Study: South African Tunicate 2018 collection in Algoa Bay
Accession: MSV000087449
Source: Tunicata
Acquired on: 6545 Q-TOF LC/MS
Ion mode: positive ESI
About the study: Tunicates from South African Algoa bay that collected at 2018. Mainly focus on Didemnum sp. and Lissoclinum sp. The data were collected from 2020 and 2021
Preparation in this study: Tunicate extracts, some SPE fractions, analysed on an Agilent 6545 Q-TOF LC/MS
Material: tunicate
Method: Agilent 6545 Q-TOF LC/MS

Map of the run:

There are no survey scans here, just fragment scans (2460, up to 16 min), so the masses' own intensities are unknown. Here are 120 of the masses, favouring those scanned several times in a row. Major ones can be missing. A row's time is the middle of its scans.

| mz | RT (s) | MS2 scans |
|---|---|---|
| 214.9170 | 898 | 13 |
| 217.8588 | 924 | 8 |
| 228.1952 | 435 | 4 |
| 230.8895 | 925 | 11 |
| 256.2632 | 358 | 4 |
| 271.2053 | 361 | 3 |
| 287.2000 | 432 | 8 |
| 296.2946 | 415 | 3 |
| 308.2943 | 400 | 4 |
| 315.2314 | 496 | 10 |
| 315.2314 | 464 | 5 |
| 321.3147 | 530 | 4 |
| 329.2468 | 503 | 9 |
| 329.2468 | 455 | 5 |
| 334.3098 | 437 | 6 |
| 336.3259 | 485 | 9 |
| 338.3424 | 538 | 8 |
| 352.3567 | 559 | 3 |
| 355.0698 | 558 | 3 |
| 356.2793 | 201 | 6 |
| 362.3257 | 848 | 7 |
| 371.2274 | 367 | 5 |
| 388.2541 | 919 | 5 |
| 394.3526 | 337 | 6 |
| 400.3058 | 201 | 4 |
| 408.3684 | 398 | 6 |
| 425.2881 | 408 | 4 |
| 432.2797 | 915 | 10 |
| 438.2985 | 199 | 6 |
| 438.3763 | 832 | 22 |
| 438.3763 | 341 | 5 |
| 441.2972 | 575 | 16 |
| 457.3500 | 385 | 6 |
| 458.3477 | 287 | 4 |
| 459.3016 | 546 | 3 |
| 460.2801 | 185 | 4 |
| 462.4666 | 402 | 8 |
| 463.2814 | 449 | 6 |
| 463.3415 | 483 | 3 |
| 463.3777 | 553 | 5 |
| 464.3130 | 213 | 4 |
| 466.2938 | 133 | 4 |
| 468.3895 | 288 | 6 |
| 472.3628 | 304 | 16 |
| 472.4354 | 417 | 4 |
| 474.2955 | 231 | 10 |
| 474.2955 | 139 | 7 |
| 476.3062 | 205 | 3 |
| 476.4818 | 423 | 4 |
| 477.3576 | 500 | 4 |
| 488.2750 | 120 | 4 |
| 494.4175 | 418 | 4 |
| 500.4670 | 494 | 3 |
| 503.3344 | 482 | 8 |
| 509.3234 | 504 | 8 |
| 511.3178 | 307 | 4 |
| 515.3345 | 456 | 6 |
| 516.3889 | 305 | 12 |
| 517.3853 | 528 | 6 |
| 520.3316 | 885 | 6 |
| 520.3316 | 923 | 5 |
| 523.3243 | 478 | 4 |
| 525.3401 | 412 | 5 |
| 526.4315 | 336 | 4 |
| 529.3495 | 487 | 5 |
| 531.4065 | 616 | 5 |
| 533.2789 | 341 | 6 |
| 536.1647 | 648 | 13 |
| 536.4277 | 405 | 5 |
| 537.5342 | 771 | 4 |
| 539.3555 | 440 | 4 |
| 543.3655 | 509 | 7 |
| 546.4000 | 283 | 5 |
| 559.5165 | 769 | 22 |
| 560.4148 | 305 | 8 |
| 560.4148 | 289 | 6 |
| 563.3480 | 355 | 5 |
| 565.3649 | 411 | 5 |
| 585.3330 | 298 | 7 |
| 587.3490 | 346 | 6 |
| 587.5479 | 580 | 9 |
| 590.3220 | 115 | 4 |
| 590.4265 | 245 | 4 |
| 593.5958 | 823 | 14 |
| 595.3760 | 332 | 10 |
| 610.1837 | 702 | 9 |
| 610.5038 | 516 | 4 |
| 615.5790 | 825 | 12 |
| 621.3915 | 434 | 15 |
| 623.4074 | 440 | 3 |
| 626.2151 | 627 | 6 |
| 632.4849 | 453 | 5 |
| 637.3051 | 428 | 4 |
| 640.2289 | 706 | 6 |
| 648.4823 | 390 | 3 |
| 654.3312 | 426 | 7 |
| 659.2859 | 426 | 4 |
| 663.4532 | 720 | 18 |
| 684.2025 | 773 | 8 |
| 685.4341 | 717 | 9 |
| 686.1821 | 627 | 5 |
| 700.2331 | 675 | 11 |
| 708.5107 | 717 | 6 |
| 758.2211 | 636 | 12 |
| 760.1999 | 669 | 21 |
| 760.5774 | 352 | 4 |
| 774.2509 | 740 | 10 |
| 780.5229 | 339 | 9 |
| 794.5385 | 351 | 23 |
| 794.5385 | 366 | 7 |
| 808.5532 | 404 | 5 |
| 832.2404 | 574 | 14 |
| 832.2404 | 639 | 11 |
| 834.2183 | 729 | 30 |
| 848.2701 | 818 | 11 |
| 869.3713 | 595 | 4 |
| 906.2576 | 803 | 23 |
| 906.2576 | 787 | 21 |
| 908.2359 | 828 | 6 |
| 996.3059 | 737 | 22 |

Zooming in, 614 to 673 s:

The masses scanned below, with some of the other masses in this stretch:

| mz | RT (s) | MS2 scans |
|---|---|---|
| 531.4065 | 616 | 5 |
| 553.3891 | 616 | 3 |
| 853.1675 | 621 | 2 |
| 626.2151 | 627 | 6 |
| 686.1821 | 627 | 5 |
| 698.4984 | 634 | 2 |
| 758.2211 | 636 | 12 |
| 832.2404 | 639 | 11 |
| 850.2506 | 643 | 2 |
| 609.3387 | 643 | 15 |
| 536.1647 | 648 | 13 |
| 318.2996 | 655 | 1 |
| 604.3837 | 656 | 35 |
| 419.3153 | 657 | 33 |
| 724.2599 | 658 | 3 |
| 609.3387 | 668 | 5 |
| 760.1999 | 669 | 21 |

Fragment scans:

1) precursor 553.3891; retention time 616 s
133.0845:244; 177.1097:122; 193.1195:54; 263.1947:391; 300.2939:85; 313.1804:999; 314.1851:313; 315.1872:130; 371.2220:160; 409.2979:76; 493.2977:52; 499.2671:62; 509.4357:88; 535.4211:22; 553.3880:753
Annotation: Tentative composition C30H58NaO5S+.

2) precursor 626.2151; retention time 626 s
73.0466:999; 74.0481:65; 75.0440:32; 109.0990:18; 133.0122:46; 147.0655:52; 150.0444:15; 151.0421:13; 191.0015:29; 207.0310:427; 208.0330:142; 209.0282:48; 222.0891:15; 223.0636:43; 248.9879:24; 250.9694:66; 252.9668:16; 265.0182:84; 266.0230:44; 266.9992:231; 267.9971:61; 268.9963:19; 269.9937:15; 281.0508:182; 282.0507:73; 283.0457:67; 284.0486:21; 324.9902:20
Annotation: Likely siloxane background ion.

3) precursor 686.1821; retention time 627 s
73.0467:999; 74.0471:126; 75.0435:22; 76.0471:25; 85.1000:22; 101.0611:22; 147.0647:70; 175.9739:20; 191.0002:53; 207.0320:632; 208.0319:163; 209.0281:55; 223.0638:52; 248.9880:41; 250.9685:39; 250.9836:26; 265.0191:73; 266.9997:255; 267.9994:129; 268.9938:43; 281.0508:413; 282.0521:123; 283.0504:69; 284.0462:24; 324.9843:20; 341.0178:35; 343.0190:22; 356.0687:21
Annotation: Likely siloxane background ion.

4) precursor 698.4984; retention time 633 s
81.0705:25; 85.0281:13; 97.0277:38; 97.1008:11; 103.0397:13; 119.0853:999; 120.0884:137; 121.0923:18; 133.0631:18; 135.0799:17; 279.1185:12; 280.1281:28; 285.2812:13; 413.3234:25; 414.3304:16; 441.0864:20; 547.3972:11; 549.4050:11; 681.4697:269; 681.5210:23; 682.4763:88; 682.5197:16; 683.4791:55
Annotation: Likely formula C42H64O7 ([M+NH4]+, ion C42H68NO7+).
Chance of each structure for C42H64O7 [M+NH4]+: CCCCCCCCCCCCCCCCCC(=O)OCC(O)C1OC(c2ccc(C)c(C)c2)OC2COC(c3ccc(C)c(C)c3)OC21 0.33 | other 0.67
Annotated peaks: 119.0853 = C9H11+ | 681.4697 = C42H65O7+ loss of NH3

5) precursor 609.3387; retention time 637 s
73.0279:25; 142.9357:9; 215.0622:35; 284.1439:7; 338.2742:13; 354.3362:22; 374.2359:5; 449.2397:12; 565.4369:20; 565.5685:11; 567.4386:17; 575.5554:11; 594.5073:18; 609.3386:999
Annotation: Composition C34H50NaO8+; not identified further. This ion alone may not settle the call.

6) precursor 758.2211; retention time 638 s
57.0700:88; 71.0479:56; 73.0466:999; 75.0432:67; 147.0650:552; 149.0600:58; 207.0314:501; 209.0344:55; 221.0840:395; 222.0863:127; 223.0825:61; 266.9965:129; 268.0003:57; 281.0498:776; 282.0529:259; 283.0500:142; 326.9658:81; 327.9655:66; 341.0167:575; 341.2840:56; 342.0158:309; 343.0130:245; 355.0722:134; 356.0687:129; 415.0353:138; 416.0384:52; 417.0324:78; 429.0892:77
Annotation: Small ions: 75.0432 C3H7O2+, 57.0700 C4H9+.

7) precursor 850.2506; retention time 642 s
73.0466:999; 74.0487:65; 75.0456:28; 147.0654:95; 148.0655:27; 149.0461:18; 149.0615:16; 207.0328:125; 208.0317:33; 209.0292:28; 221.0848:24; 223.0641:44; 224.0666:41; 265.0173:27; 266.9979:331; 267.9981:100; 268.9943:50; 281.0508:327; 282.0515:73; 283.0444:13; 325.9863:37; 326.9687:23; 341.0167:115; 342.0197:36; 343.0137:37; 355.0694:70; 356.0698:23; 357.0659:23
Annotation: Likely siloxane background ion.

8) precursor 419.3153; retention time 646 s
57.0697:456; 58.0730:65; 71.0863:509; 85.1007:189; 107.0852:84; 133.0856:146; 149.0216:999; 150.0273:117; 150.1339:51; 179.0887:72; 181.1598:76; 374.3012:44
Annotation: Composition C26H43O4+; not identified further. Likely class: Benzene and substituted derivatives. This scan alone may not settle the call.
Chance of each structure for C26H42O4 [M+H]+: Diisononyl phthalate, CC(C)CCCCCCOC(=O)c1ccccc1C(=O)OCCCCCCC(C)C 0.23 | CC(C)CCCCCCCCOC(=O)c1ccccc1C(=O)OCCCCC(C)C 0.05 | Octyl decyl phthalate, CCCCCCCCCCOC(=O)c1ccccc1C(=O)OCCCCCCCC 0.05 | bis(4,5,5-trimethylhexyl) benzene-1,2-dicarboxylate, CC(CCCOC(=O)c1ccccc1C(=O)OCCCC(C)C(C)(C)C)C(C)(C)C 0.04 | Dinonyl phthalate, CCCCCCCCCOC(=O)c1ccccc1C(=O)OCCCCCCCCC 0.04 | other 0.59
Annotated peaks: 57.0697 = C4H9+ | 71.0863 = C5H11+ | 85.1007 = C6H13+ | 107.0852 = C8H11+

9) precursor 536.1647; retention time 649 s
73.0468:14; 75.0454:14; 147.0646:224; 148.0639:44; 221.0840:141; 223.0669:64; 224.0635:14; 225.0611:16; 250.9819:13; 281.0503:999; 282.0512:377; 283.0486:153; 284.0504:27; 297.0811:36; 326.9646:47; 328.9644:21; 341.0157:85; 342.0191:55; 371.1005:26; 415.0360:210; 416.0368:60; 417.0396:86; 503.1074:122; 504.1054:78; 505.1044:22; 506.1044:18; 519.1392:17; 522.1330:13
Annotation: Likely siloxane background ion.

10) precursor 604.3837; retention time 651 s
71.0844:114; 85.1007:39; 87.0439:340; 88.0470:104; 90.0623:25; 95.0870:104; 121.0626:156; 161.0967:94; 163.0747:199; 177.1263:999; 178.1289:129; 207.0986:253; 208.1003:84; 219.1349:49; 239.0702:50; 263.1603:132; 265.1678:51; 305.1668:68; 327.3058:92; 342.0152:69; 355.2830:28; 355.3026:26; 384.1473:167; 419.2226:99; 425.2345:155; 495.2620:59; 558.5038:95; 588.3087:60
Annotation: [M+NH4]+ of C34H50O8; best candidate, uncertain: Cc1cc(CCC(=O)OCCOCCOCCOC(=O)CCc2cc(C)c(O)c(C(C)(C)C)c2)cc(C(C)(C)C)c1O. Likely class: Benzene and substituted derivatives. This scan alone may not settle the call.
Chance of each structure for C34H50O8 [M+NH4]+: Cc1cc(CCC(=O)OCCOCCOCCOC(=O)CCc2cc(C)c(O)c(C(C)(C)C)c2)cc(C(C)(C)C)c1O 0.57 | Cc1c(CCC(=O)OCCOCCOCCOC(=O)CCc2ccc(O)c(C(C)(C)C)c2C)ccc(O)c1C(C)(C)C 0.03 | other 0.40
Annotated peaks: 87.0439 = C4H7O2+ | 161.0967 = C11H13O+ | 163.0747 = C10H11O2+ | 177.1263 = C12H17O+ | 239.0702 = C15H11O3+ | 327.3058 = C24H39+

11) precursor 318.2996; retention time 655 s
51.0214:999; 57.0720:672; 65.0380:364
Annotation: Tentative composition C18H40NO3+. Some main peaks are unassigned, so the spectrum may be mixed.

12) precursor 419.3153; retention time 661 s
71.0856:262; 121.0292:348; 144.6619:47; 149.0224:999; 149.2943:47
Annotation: Tentatively Diisononyl phthalate, CC(C)CCCCCCOC(=O)c1ccccc1C(=O)OCCCCCCC(C)C or a related isomer (C26H42O4, [M+H]+). Likely class: Benzene and substituted derivatives.
Chance of each structure for C26H42O4 [M+H]+: Diisononyl phthalate, CC(C)CCCCCCOC(=O)c1ccccc1C(=O)OCCCCCCC(C)C 0.37 | Octyl decyl phthalate, CCCCCCCCCCOC(=O)c1ccccc1C(=O)OCCCCCCCC 0.06 | Dinonyl phthalate, CCCCCCCCCOC(=O)c1ccccc1C(=O)OCCCCCCCCC 0.05 | CCCCCCCCCOC(=O)c1ccccc1C(=O)OCCC(C)CC(C)(C)C 0.05 | CC(C)CCCCCCCCCCCOC(=O)c1ccccc1C(=O)OCC(C)C 0.04 | other 0.43
Annotated peaks: 71.0856 = C5H11+ | 121.0292 = C7H5O2+ | 149.0224 = C8H5O3+

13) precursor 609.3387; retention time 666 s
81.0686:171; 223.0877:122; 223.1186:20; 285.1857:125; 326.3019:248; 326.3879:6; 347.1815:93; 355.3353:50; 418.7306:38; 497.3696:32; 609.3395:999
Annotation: Tentative composition C34H50NaO8+. This scan alone may not settle the call.

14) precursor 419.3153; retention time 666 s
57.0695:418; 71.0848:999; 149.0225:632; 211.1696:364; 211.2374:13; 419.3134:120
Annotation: Likely formula C26H42O4 ([M+H]+, ion C26H43O4+). Likely class: Benzene and substituted derivatives.
Annotated peaks: 57.0695 = C4H9+ | 71.0848 = C5H11+ | 149.0225 = C8H5O3+ | 211.1696 = C13H23O2+ | 419.3134 = C26H43O4+ (precursor)

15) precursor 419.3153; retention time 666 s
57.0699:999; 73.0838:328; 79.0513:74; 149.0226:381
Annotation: Tentatively Diisononyl phthalate, CC(C)CCCCCCOC(=O)c1ccccc1C(=O)OCCCCCCC(C)C or a related isomer (C26H42O4, [M+H]+). Likely class: Benzene and substituted derivatives.
Chance of each structure for C26H42O4 [M+H]+: Diisononyl phthalate, CC(C)CCCCCCOC(=O)c1ccccc1C(=O)OCCCCCCC(C)C 0.38 | Bis(3,5,5-trimethylhexyl) phthalate, CC(CCOC(=O)c1ccccc1C(=O)OCCC(C)CC(C)(C)C)CC(C)(C)C 0.13 | CC(C)CCCCCCCOC(=O)c1ccccc1C(=O)OCCCCCC(C)C 0.05 | bis(4,5,5-trimethylhexyl) benzene-1,2-dicarboxylate, CC(CCCOC(=O)c1ccccc1C(=O)OCCCC(C)C(C)(C)C)C(C)(C)C 0.04 | other 0.40
Annotated peaks: 57.0699 = C4H9+ | 149.0226 = C8H5O3+

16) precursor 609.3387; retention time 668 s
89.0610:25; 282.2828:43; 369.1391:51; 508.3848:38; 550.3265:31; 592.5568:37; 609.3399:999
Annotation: Tentative composition C34H50NaO8+. This scan alone may not settle the call.

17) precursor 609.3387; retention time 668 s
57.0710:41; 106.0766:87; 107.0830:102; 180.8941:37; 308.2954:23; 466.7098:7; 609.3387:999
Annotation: Tentative composition C34H50NaO8+.

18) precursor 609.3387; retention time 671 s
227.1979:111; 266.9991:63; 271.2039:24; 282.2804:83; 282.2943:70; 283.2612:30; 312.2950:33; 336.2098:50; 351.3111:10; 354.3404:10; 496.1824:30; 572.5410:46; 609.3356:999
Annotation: Tentative composition C34H50NaO8+. This scan alone may not settle the call.

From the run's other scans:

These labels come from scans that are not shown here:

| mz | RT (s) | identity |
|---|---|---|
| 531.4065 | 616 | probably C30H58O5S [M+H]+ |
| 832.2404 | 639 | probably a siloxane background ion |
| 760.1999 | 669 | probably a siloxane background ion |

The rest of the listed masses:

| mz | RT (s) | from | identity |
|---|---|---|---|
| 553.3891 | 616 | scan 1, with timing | probably [M+Na]+ of the molecule that gives 531.4065 (C30H58O5S) |
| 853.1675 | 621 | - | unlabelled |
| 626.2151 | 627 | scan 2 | probably a siloxane background ion |
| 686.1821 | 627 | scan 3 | probably a siloxane background ion |
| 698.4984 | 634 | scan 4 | probably C42H64O7 [M+NH4]+ |
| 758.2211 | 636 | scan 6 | unlabelled |
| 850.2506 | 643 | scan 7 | probably a siloxane background ion |
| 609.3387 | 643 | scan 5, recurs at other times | probably C34H50NaO8+ (perhaps background, or a peak's tail) |
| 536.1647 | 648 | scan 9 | probably a siloxane background ion |
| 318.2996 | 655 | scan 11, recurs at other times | tentatively C18H40NO3+ (the spectrum may be mixed) (perhaps background, or a peak's tail) |
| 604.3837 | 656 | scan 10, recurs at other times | tentatively Cc1cc(CCC(=O)OCCOCCOCCOC(=O)CCc2cc(C)c(O)c(C(C)(C)C)c2)cc(C(C)(C)C)c1O, C34H50O8 [M+NH4]+, usually a lab contaminant (perhaps background, or a peak's tail) |
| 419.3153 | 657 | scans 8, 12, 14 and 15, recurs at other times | tentatively Diisononyl phthalate or an isomer, C26H42O4 [M+H]+, usually a lab contaminant (perhaps background, or a peak's tail) |
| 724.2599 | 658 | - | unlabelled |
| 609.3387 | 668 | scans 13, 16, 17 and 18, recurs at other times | tentatively C34H50NaO8+ (perhaps background, or a peak's tail) |

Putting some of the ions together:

- At 616 s, 2 masses probably come from one molecule, C30H58O5S: 531.4065 [M+H]+ and 553.3891 [M+Na]+.